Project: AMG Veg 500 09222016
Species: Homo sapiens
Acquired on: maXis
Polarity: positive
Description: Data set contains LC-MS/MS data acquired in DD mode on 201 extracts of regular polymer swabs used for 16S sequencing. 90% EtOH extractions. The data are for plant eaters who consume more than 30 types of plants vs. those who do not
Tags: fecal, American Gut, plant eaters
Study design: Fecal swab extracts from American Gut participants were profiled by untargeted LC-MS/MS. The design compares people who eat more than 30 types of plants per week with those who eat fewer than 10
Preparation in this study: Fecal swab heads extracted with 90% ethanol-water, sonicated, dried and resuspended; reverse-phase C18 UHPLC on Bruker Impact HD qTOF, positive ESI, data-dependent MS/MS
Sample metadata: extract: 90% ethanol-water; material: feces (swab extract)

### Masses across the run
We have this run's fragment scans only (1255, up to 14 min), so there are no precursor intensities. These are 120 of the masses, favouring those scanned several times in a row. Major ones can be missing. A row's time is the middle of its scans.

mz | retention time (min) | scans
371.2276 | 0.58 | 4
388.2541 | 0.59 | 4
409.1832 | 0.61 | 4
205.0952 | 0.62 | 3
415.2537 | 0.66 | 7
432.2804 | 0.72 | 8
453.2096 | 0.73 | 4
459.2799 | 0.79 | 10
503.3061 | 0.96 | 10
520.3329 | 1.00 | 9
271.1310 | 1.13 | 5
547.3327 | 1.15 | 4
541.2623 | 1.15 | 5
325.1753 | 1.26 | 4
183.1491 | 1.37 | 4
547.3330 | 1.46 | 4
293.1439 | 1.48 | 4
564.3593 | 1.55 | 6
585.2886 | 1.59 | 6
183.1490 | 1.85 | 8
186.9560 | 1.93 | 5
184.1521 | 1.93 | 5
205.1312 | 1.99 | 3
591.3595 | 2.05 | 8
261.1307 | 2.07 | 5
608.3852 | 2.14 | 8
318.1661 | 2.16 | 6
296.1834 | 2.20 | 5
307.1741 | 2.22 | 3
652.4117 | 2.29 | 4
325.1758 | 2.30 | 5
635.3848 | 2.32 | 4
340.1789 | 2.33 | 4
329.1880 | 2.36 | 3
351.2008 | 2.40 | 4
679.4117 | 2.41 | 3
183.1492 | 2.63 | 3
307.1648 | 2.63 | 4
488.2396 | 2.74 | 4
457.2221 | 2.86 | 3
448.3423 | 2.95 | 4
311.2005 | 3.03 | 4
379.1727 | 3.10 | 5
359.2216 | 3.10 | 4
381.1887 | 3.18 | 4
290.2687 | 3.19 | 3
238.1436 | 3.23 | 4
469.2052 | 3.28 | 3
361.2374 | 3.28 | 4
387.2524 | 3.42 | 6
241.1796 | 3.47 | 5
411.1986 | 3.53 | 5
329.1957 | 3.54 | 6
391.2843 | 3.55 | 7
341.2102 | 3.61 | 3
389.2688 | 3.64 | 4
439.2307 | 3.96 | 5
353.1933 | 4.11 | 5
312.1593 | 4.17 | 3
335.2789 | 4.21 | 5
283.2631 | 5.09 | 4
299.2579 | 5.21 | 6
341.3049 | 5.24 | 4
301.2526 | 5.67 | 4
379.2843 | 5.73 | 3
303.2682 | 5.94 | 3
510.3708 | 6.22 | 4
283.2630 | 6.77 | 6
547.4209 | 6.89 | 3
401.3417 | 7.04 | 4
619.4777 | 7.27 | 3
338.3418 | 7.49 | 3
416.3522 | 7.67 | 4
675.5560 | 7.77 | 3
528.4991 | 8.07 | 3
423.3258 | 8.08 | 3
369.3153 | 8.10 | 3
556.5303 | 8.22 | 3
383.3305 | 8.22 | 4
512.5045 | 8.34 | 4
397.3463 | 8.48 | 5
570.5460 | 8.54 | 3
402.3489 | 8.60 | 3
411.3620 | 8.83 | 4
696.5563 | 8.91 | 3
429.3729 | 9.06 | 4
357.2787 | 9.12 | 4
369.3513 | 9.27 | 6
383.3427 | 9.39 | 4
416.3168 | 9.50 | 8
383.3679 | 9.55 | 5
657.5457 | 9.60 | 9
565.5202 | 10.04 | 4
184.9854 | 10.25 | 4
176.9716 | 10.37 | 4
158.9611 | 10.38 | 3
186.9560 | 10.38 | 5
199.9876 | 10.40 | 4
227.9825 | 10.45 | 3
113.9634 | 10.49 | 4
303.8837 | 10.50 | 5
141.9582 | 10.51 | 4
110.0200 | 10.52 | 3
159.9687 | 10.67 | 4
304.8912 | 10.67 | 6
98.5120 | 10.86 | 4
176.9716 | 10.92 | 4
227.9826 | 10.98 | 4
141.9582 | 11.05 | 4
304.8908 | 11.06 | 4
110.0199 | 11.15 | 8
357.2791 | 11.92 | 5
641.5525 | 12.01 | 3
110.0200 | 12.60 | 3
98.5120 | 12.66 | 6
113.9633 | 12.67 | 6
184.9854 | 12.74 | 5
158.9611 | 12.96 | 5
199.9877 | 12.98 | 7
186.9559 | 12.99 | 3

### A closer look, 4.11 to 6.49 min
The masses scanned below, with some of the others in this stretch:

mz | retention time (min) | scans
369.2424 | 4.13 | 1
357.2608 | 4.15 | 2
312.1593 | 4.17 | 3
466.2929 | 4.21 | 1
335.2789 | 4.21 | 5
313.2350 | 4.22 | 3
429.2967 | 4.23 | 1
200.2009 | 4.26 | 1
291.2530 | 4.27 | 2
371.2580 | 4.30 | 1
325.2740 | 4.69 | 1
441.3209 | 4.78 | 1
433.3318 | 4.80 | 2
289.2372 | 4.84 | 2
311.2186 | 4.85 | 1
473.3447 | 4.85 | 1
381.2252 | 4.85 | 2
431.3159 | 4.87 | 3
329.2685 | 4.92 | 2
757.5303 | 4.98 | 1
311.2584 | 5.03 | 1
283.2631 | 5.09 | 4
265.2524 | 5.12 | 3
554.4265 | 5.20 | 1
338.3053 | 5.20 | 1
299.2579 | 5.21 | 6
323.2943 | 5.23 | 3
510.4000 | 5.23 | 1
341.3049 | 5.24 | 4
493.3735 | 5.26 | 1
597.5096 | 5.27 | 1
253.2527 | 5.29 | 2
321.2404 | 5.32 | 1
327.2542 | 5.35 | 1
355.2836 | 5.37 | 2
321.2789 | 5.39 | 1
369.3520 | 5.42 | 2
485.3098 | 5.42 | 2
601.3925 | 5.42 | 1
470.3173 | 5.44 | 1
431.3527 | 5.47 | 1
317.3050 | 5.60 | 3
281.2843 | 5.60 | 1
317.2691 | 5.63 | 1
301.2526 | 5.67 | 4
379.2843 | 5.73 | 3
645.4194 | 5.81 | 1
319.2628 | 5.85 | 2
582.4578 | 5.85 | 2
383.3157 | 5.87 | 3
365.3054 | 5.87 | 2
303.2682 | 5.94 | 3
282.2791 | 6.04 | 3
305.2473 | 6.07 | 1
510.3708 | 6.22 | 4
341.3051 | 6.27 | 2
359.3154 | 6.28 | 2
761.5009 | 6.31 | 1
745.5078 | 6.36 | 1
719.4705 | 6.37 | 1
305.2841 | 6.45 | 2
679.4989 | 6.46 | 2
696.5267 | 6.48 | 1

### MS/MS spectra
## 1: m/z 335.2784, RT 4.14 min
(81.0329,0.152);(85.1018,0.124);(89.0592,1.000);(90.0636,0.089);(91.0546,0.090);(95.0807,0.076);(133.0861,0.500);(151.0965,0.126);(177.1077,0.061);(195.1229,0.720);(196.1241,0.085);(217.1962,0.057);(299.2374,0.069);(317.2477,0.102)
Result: Ion formula probably C18H39O5+.
Ranked candidates for C18H38O5 [M+H]+: 11% 2-[2-[2-(2-decoxyethoxy)ethoxy]ethoxy]ethanol, CCCCCCCCCCOCCOCCOCCOCCO; 6% 2-[2-[2-(2-decan-2-yloxyethoxy)ethoxy]ethoxy]ethanol, CCCCCCCCC(C)OCCOCCOCCOCCO; 83% none of these
Peak assignments: 195.1229 C8H19O5+; 151.0965 C6H15O4+; 91.0546 C7H7+; 85.1018 C6H13+; 81.0329 C5H5O+

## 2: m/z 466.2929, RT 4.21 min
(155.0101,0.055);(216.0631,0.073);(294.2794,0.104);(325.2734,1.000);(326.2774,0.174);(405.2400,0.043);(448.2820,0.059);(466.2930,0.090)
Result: LPE 17:1, C22H44NO7P, [M+H]+; lysophosphatidylethanolamine by its class-specific fragments.
Peak assignments: 466.2930 C22H45NO7P+ (precursor); 448.2820 C22H43NO6P+ loss of H2O; 405.2400 C20H38O6P+ loss of C2H7NO; 325.2734 C20H37O3+; 294.2794 C19H36NO+; 216.0631 C5H15NO6P+; 155.0101 C3H8O5P+

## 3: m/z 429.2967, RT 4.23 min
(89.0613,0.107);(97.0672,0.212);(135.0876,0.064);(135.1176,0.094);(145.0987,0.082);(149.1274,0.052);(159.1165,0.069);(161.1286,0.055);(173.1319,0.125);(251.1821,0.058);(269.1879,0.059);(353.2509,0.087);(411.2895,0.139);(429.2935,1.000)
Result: By mass alone: 173.1319 C13H17+, 161.1286 C7H17N2O2+, 159.1165 C12H15+.

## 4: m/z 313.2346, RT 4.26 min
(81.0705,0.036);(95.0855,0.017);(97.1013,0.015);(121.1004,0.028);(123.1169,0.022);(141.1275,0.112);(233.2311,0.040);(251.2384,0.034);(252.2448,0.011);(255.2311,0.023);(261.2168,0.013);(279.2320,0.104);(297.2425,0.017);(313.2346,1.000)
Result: C16H34NaO4+; most likely C16H34O4 as [M+Na]+. No structure assigned. Another ion of the same compound would help confirm this.
Peak assignments: 313.2346 C16H34NaO4+ (precursor); 255.2311 C16H31O2+; 141.1275 C9H17O+; 123.1169 C9H15+; 121.1004 C9H13+; 97.1013 C7H13+; 95.0855 C7H11+; 81.0705 C6H9+

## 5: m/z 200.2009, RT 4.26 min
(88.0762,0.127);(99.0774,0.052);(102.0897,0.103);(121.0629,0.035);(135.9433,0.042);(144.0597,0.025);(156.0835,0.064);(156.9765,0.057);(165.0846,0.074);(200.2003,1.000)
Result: C12H26NO+; most likely C12H25NO as [M+H]+. No structure assigned.

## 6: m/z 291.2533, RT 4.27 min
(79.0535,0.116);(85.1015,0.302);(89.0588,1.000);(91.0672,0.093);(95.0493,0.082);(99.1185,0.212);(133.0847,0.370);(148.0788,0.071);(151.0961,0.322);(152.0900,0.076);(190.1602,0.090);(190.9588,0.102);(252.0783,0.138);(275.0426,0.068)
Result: Appears at about the same time as scan 4, and together they fit one molecule, C16H34O4, as [M+Na]+ there and [M+H]+ here. So this ion is probably C16H35O4+.
Ranked candidates for C16H34O4 [M+H]+: 35% 2-[2-(2-decoxyethoxy)ethoxy]ethanol, CCCCCCCCCCOCCOCCOCCO; 4% 2-[2-[2-(3-methylnonoxy)ethoxy]ethoxy]ethanol, CCCCCCC(C)CCOCCOCCOCCO; 4% 2-[2-[2-(6-methylnonoxy)ethoxy]ethoxy]ethanol, CCCC(C)CCCCCOCCOCCOCCO; 57% none of these
Peak assignments: 151.0961 C6H15O4+; 95.0493 C6H7O+; 85.1015 C6H13+; 79.0535 C6H7+

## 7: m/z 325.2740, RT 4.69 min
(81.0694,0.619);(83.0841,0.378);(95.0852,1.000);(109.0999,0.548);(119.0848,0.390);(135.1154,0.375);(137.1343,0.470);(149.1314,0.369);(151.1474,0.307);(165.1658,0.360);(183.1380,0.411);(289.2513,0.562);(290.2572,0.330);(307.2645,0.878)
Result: Composition C20H37O3+; not identified further.

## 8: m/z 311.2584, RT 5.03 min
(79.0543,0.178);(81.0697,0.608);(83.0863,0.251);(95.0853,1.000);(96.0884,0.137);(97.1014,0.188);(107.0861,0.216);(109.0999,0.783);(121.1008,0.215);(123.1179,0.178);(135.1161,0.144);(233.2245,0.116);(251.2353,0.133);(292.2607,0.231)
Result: Composition C19H35O3+; not identified further.
Peak assignments: 135.1161 C10H15+; 121.1008 C9H13+; 107.0861 C8H11+; 97.1014 C7H13+; 95.0853 C7H11+; 83.0863 C6H11+; 81.0697 C6H9+; 79.0543 C6H7+

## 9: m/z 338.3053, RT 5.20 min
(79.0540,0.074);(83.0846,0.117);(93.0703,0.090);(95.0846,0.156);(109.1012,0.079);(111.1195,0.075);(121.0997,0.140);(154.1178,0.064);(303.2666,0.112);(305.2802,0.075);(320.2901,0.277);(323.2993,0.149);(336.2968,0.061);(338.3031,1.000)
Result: Ion formula probably C21H40NO2+.

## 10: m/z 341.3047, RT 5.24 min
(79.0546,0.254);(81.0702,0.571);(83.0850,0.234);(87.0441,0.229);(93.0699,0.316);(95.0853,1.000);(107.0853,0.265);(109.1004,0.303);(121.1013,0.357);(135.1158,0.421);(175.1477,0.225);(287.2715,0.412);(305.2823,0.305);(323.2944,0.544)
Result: C21H41O3+; most likely C21H40O3 as [M+H]+. No structure assigned.
Ranked candidates for C21H40O3 [M+H]+: 27% henicosa-12,15-diene-1,2,4-triol, CCCCCC=CCC=CCCCCCCCC(O)CC(O)CO; 5% henicosa-12,15-diene-1,2,3-triol, CCCCCC=CCC=CCCCCCCCCC(O)C(O)CO; 68% none of these
Peak assignments: 323.2944 C21H39O2+ loss of H2O; 305.2823 C21H37O+ loss of 2 H2O; 175.1477 C13H19+; 135.1158 C10H15+; 121.1013 C9H13+; 109.1004 C8H13+; 107.0853 C8H11+; 95.0853 C7H11+; 93.0699 C7H9+; 87.0441 C4H7O2+; 83.0850 C6H11+; 81.0702 C6H9+; 79.0546 C6H7+

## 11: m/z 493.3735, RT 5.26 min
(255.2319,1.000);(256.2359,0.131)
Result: [M+H]+ of C26H52O8; a weak lead is CCCCCCCCCCCCCC(=O)OCCOCCOCCOCCOCCOCCO or something close to it. Class: Fatty Acyls.
Peak assignments: 255.2319 C16H31O2+

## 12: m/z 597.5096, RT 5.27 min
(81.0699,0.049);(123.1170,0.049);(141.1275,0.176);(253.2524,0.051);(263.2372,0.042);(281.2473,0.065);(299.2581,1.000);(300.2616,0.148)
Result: Composition C36H69O6+; not identified further.
Peak assignments: 299.2581 C18H35O3+; 281.2473 C18H33O2+; 263.2372 C18H31O+; 253.2524 C17H33O+; 141.1275 C9H17O+; 123.1170 C9H15+; 81.0699 C6H9+

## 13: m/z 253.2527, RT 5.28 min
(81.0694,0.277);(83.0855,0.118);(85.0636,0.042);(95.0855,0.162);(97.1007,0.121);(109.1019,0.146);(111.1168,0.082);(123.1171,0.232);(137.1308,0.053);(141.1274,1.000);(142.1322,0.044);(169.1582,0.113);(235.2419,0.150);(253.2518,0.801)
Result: Composition C17H33O+; not identified further.
Peak assignments: 253.2518 C17H33O+ (precursor); 235.2419 C17H31+ loss of H2O; 169.1582 C11H21O+ loss of C6H12; 141.1274 C9H17O+; 123.1171 C9H15+; 111.1168 C8H15+; 109.1019 C8H13+; 97.1007 C7H13+; 95.0855 C7H11+; 83.0855 C6H11+; 81.0694 C6H9+

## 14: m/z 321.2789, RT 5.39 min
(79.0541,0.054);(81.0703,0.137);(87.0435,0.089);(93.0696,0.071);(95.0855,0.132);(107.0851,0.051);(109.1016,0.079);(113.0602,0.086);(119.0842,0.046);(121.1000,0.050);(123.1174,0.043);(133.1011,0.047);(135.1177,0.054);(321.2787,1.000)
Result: Composition C21H37O2+; not identified further.
Peak assignments: 321.2787 C21H37O2+ (precursor); 133.1011 C10H13+; 123.1174 C9H15+; 121.1000 C9H13+; 113.0602 C6H9O2+; 109.1016 C8H13+; 107.0851 C8H11+; 95.0855 C7H11+; 93.0696 C7H9+; 87.0435 C4H7O2+; 81.0703 C6H9+; 79.0541 C6H7+

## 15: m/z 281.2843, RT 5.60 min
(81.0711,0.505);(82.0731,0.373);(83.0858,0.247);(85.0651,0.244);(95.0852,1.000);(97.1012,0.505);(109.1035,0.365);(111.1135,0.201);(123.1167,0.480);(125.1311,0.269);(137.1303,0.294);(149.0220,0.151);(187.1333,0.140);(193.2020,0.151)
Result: By mass alone: 123.1167 C9H15+, 97.1012 C7H13+, 95.0852 C7H11+, 85.0651 C5H9O+, 83.0858 C6H11+.

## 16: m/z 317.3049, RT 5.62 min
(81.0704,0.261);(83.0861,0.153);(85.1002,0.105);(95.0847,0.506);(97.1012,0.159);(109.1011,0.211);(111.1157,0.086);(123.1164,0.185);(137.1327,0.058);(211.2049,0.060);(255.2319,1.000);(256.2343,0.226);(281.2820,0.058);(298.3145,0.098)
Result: C19H41O3+; most likely C19H40O3 as [M+H]+. No structure assigned. Class: Fatty Acyls.
Peak assignments: 255.2319 C16H31O2+; 137.1327 C10H17+; 123.1164 C9H15+; 111.1157 C8H15+; 109.1011 C8H13+; 97.1012 C7H13+; 95.0847 C7H11+; 85.1002 C6H13+; 83.0861 C6H11+; 81.0704 C6H9+

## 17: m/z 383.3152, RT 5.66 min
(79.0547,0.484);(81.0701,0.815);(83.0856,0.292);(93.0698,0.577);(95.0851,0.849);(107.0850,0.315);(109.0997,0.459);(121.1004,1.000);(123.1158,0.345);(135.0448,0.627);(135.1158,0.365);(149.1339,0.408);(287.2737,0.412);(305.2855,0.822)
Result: C23H43O4+; most likely C23H42O4 as [M+H]+. No structure assigned.
Ranked candidates for C23H42O4 [M+H]+: 37% 2,4-dihydroxyhenicosa-12,15-dienyl acetate, CCCCCC=CCC=CCCCCCCCC(O)CC(O)COC(C)=O; 63% none of these
Peak assignments: 287.2737 C21H35+; 135.1158 C10H15+; 135.0448 C8H7O2+; 123.1158 C9H15+; 121.1004 C9H13+; 107.0850 C8H11+; 95.0851 C7H11+; 93.0698 C7H9+; 83.0856 C6H11+; 81.0701 C6H9+; 79.0547 C6H7+

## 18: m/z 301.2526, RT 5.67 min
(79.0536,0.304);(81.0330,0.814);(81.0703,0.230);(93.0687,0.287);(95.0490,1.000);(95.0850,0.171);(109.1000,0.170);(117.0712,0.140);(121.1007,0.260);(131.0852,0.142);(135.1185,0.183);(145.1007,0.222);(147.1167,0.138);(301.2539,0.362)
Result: Composition C21H33O+; not identified further.
Ranked candidates: 44% 2-[(1E,8Z,11Z)-heptadeca-1,8,11-trienyl]furan, CCCCCC=CCC=CCCCCCC=Cc1ccco1 as [M+H]+; 9% 1,4-Epoxy-16-hydroxyheneicos-1,3,12,14-tetraene, CCCCCC(O)C=CC=CCCCCCCCc1ccco1 as [M+H-H2O]+; 47% none of these
Peak assignments: 301.2539 C21H33O+ (precursor); 147.1167 C11H15+; 145.1007 C11H13+; 131.0852 C10H11+; 121.1007 C9H13+; 109.1000 C8H13+; 95.0850 C7H11+; 95.0490 C6H7O+; 93.0687 C7H9+; 81.0703 C6H9+; 81.0330 C5H5O+; 79.0536 C6H7+

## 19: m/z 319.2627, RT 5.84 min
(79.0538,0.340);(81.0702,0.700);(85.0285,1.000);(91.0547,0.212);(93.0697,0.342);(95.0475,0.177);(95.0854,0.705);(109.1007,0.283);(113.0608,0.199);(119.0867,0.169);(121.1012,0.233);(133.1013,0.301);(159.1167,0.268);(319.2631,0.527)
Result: Composition C21H35O2+; not identified further.
Ranked candidates for C21H34O2 [M+H]+: 26% 1-Hydroxy-2,5,12,15-heneicosatetraen-4-one, CCCCCC=CCC=CCCCCCC=CC(=O)C=CCO; 5% henicosa-12,15,18-triene-2,4-dione, CCC=CCC=CCC=CCCCCCCCC(=O)CC(C)=O; 69% none of these
Peak assignments: 319.2631 C21H35O2+ (precursor); 159.1167 C12H15+; 133.1013 C10H13+; 121.1012 C9H13+; 109.1007 C8H13+; 95.0854 C7H11+; 93.0697 C7H9+; 91.0547 C7H7+; 85.0285 C4H5O2+; 81.0702 C6H9+; 79.0538 C6H7+

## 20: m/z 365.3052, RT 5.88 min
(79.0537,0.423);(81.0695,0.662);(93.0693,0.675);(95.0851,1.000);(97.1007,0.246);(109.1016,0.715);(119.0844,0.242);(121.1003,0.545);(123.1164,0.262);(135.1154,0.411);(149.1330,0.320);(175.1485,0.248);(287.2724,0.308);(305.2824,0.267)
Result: This mass peaks at the same time as that of scan 17, and the two masses fit one molecule, C23H42O4, as [M+H]+ there and [M+H-H2O]+ here. The ion is then C23H41O3+.
Peak assignments: 305.2824 C21H37O+ loss of C2H4O2; 287.2724 C21H35+ loss of C2H6O3; 175.1485 C13H19+; 149.1330 C11H17+; 123.1164 C9H15+; 121.1003 C9H13+; 119.0844 C9H11+; 109.1016 C8H13+; 97.1007 C7H13+; 95.0851 C7H11+; 93.0693 C7H9+; 81.0695 C6H9+; 79.0537 C6H7+

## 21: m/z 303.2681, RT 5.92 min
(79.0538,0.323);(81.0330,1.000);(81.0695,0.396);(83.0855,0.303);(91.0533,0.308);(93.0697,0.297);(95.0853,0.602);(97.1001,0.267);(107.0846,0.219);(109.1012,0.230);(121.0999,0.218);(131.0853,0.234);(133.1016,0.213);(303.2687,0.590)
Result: Composition C21H35O+; not identified further.
Ranked candidates for C21H34O [M+H]+: 11% 2-[(8Z,11Z)-heptadeca-8,11-dienyl]furan, CCCCCC=CCC=CCCCCCCCc1ccco1; 89% none of these
Peak assignments: 303.2687 C21H35O+ (precursor); 133.1016 C10H13+; 131.0853 C10H11+; 109.1012 C8H13+; 107.0846 C8H11+; 97.1001 C7H13+; 95.0853 C7H11+; 93.0697 C7H9+; 91.0533 C7H7+; 83.0855 C6H11+; 81.0695 C6H9+; 81.0330 C5H5O+; 79.0538 C6H7+

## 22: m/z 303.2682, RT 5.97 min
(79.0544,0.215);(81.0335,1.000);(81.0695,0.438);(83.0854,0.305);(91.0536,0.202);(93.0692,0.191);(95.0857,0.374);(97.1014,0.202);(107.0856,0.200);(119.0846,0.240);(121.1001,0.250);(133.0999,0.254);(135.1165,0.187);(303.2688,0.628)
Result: Composition C21H35O+; not identified further.
Ranked candidates for C21H34O [M+H]+: 11% 2-[(8Z,11Z)-heptadeca-8,11-dienyl]furan, CCCCCC=CCC=CCCCCCCCc1ccco1; 89% none of these
Peak assignments: 303.2688 C21H35O+ (precursor); 135.1165 C10H15+; 121.1001 C9H13+; 119.0846 C9H11+; 107.0856 C8H11+; 97.1014 C7H13+; 95.0857 C7H11+; 93.0692 C7H9+; 91.0536 C7H7+; 83.0854 C6H11+; 81.0695 C6H9+; 81.0335 C5H5O+; 79.0544 C6H7+

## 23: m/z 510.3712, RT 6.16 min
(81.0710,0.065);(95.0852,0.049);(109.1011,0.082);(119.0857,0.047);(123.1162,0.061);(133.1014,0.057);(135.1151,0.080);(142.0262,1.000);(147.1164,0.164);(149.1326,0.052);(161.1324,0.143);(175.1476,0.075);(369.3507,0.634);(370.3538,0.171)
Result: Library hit: CC(C)CCCC(C)C1CCC2C3CC=C4CC(OP(=O)(O)OCCN)CCC4(C)C3CCC12C; C29H52NO4P; [M+H]+.
Peak assignments: 369.3507 C27H45+ (*C1CCC2(C)C(=CCC3C2CCC2(C)C(C(C)CCCC(C)C)CCC32)C1); 175.1476 C13H19+; 161.1324 C12H17+; 149.1326 C11H17+; 147.1164 C11H15+; 142.0262 C2H9NO4P+; 133.1014 C10H13+; 123.1162 C9H15+; 119.0857 C9H11+; 109.1011 C8H13+; 95.0852 C7H11+

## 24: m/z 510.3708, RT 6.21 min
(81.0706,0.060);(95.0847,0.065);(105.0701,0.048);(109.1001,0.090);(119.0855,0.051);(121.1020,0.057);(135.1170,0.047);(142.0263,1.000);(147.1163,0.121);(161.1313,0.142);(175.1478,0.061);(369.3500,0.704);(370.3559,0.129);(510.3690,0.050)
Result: Level 2: C29H52NO4P | [M+H]+ | CC(C)CCCC(C)C1CCC2C3CC=C4CC(OP(=O)(O)OCCN)CCC4(C)C3CCC12C.
Peak assignments: 510.3690 C29H53NO4P+ (precursor); 369.3500 C27H45+ (*C1CCC2(C)C(=CCC3C2CCC2(C)C(C(C)CCCC(C)C)CCC32)C1); 175.1478 C13H19+; 161.1313 C12H17+; 147.1163 C11H15+; 142.0263 C2H9NO4P+; 135.1170 C10H15+; 119.0855 C9H11+; 109.1001 C8H13+; 105.0701 C8H9+; 95.0847 C7H11+; 81.0706 C6H9+

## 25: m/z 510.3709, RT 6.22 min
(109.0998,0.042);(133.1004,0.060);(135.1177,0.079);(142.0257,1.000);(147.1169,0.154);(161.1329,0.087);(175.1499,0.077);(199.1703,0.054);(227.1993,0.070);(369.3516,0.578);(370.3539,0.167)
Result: Level 2: C29H52NO4P | [M+H]+ | CC(C)CCCC(C)C1CCC2C3CC=C4CC(OP(=O)(O)OCCN)CCC4(C)C3CCC12C.
Peak assignments: 369.3516 C27H45+ (*C1CCC2(C)C(=CCC3C2CCC2(C)C(C(C)CCCC(C)C)CCC32)C1); 161.1329 C12H17+; 147.1169 C11H15+; 142.0257 C2H9NO4P+; 133.1004 C10H13+

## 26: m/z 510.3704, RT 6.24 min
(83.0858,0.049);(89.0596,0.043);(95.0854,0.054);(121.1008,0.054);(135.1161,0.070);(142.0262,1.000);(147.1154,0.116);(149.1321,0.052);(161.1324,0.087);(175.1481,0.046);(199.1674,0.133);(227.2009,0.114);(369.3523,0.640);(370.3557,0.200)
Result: [M+H]+ of C29H52NO4P; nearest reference CC(C)CCCC(C)C1CCC2C3CC=C4CC(OP(=O)(O)OCCN)CCC4(C)C3CCC12C, or a close isomer.
Peak assignments: 175.1481 C13H19+; 161.1324 C12H17+; 149.1321 C11H17+; 142.0262 C2H9NO4P+; 135.1161 C10H15+; 121.1008 C9H13+; 95.0854 C7H11+; 83.0858 C6H11+

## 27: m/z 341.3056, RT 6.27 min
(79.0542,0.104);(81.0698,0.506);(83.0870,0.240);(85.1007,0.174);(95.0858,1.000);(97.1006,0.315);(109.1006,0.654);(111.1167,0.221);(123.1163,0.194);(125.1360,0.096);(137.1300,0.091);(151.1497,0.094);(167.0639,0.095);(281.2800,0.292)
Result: Composition C21H41O3+; not identified further.
Peak assignments: 123.1163 C9H15+; 111.1167 C8H15+; 109.1006 C8H13+; 97.1006 C7H13+; 95.0858 C7H11+; 85.1007 C6H13+; 81.0698 C6H9+; 79.0542 C6H7+

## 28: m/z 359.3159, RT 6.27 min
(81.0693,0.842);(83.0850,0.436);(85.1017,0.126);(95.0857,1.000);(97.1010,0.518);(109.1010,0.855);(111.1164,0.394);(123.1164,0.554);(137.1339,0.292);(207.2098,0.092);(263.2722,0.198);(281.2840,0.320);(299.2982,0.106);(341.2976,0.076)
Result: C21H43O4+; most likely C21H42O4 as [M+H]+. No structure assigned. Class: Fatty Acyls.
Ranked candidates for C21H42O4 [M+H]+: 15% CCCCCCCCCCCCCCCC(O)CC(O)COC(C)=O (in silico); 85% none of these
Peak assignments: 281.2840 C19H37O+ loss of C2H6O3; 263.2722 C19H35+; 123.1164 C9H15+; 111.1164 C8H15+; 109.1010 C8H13+; 97.1010 C7H13+; 95.0857 C7H11+; 85.1017 C6H13+; 83.0850 C6H11+; 81.0693 C6H9+

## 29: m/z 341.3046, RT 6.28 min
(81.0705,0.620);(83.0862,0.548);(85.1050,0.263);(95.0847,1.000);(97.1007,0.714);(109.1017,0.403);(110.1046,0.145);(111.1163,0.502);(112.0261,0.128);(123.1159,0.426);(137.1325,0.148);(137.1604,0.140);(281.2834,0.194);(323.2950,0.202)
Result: Appears at about the same time as scan 28, and the two masses fit one molecule, C21H42O4, as [M+H]+ there and [M+H-H2O]+ here. That would make the ion C21H41O3+.
Peak assignments: 281.2834 C19H37O+ loss of C2H4O2; 137.1325 C10H17+; 123.1159 C9H15+; 111.1163 C8H15+; 109.1017 C8H13+; 97.1007 C7H13+; 95.0847 C7H11+; 83.0862 C6H11+; 81.0705 C6H9+

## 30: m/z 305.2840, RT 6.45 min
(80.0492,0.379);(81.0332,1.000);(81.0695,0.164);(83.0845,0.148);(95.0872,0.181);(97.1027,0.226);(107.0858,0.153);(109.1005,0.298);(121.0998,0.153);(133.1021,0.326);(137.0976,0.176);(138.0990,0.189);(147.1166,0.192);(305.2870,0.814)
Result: Ion formula probably C21H37O+.

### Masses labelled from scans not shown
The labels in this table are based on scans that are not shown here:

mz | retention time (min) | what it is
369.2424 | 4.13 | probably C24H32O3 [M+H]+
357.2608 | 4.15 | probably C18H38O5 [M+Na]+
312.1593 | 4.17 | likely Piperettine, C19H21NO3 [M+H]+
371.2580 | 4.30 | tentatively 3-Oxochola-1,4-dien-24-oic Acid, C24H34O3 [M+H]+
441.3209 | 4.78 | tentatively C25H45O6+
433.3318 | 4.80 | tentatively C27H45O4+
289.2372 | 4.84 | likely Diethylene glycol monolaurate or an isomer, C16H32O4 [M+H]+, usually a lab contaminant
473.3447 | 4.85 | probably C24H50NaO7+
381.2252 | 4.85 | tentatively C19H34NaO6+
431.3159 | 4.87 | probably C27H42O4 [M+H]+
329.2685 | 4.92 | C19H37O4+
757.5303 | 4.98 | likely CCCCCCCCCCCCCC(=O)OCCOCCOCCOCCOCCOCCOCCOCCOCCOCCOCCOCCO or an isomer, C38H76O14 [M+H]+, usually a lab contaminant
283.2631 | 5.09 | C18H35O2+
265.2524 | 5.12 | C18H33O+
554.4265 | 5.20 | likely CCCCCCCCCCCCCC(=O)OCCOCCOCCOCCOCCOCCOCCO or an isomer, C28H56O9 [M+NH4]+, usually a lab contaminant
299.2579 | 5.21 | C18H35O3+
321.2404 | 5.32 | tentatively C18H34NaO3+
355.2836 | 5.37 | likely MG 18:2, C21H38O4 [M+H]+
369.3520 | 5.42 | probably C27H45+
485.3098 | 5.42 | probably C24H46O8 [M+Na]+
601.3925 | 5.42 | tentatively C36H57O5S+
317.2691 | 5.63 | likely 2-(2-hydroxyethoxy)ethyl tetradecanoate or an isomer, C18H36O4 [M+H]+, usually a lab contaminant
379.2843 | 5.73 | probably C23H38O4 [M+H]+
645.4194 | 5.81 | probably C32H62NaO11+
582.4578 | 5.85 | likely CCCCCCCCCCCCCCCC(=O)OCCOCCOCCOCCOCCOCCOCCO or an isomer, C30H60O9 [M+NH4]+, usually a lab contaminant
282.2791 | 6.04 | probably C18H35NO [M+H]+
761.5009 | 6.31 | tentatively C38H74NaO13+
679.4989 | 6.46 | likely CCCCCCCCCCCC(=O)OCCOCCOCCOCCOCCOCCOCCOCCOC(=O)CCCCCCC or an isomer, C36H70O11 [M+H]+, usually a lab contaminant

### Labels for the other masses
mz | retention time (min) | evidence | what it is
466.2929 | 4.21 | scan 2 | LPE 17:1, C22H44NO7P [M+H]+
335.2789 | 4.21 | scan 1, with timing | probably [M+H]+ of the molecule that gives 357.2608 (C18H38O5)
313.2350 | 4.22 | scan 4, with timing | probably [M+Na]+ of the molecule that gives 291.2530 (C16H34O4)
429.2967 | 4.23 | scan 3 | unknown
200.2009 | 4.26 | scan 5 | probably C12H25NO [M+H]+
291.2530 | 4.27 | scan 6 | probably C16H34O4 [M+H]+
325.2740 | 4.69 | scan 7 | probably C20H37O3+
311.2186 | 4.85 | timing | probably [M+Na]+ of the molecule that gives 289.2372 (likely Diethylene glycol monolaurate or an isomer), usually a lab contaminant
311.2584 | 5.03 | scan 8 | C19H35O3+
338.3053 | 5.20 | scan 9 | tentatively C21H40NO2+
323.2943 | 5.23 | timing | probably [M+H-H2O]+ of the molecule that gives 341.3049 (C21H40O3)
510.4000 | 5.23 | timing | probably [M+NH4]+ of the molecule that gives 493.3735 (tentatively CCCCCCCCCCCCCC(=O)OCCOCCOCCOCCOCCOCCO or an isomer), usually a lab contaminant
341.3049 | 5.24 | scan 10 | probably C21H40O3 [M+H]+
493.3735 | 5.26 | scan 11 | tentatively CCCCCCCCCCCCCC(=O)OCCOCCOCCOCCOCCOCCO or an isomer, C26H52O8 [M+H]+, usually a lab contaminant
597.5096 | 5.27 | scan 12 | C36H69O6+
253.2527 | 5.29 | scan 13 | C17H33O+
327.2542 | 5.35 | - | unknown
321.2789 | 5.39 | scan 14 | C21H37O2+
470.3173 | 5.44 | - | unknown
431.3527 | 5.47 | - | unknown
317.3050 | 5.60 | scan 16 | probably C19H40O3 [M+H]+
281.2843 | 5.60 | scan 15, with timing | probably [M+H-2H2O]+ of the molecule that gives 317.3050 (C19H40O3)
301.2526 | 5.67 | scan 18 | C21H33O+
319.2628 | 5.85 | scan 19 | C21H35O2+
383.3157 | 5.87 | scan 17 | probably C23H42O4 [M+H]+
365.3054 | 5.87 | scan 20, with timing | probably [M+H-H2O]+ of the molecule that gives 383.3157 (C23H42O4)
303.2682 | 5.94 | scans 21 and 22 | C21H35O+
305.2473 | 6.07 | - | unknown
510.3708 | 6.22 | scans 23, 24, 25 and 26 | putatively CC(C)CCCC(C)C1CCC2C3CC=C4CC(OP(=O)(O)OCCN)CCC4(C)C3CCC12C, C29H52NO4P [M+H]+
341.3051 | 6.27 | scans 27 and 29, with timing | probably [M+H-H2O]+ of the molecule that gives 359.3154 (C21H42O4)
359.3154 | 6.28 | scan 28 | probably C21H42O4 [M+H]+
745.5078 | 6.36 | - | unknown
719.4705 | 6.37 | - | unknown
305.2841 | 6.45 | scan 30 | tentatively C21H37O+
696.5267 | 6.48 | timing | probably [M+NH4]+ of the molecule that gives 679.4989 (C36H70O11), usually a lab contaminant

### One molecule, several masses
- At 4.15 min, 2 masses probably come from one molecule, C18H38O5: 357.2608 [M+Na]+ and 335.2789 [M+H]+.
- At 4.27 min, 2 masses probably come from one molecule, C16H34O4: 291.2530 [M+H]+ and 313.2350 [M+Na]+.
- At 4.84 min, 2 masses probably come from one molecule, likely Diethylene glycol monolaurate or an isomer (C16H32O4), usually a lab contaminant: 289.2372 [M+H]+ and 311.2186 [M+Na]+.
- At 5.24 min, 2 masses probably come from one molecule, C21H40O3: 341.3049 [M+H]+ and 323.2943 [M+H-H2O]+.
- At 5.26 min, 2 masses probably come from one molecule, tentatively CCCCCCCCCCCCCC(=O)OCCOCCOCCOCCOCCOCCO or an isomer (C26H52O8), usually a lab contaminant: 493.3735 [M+H]+ and 510.4000 [M+NH4]+.
- At 5.60 min, 2 masses probably come from one molecule, C19H40O3: 317.3050 [M+H]+ and 281.2843 [M+H-2H2O]+.
- At 5.87 min, 2 masses probably come from one molecule, C23H42O4: 383.3157 [M+H]+ and 365.3054 [M+H-H2O]+.
- At 6.28 min, 2 masses probably come from one molecule, C21H42O4: 359.3154 [M+H]+ and 341.3051 [M+H-H2O]+.
- At 6.46 min, 2 masses probably come from one molecule, likely CCCCCCCCCCCC(=O)OCCOCCOCCOCCOCCOCCOCCOCCOC(=O)CCCCCCC or an isomer (C36H70O11), usually a lab contaminant: 679.4989 [M+H]+ and 696.5267 [M+NH4]+.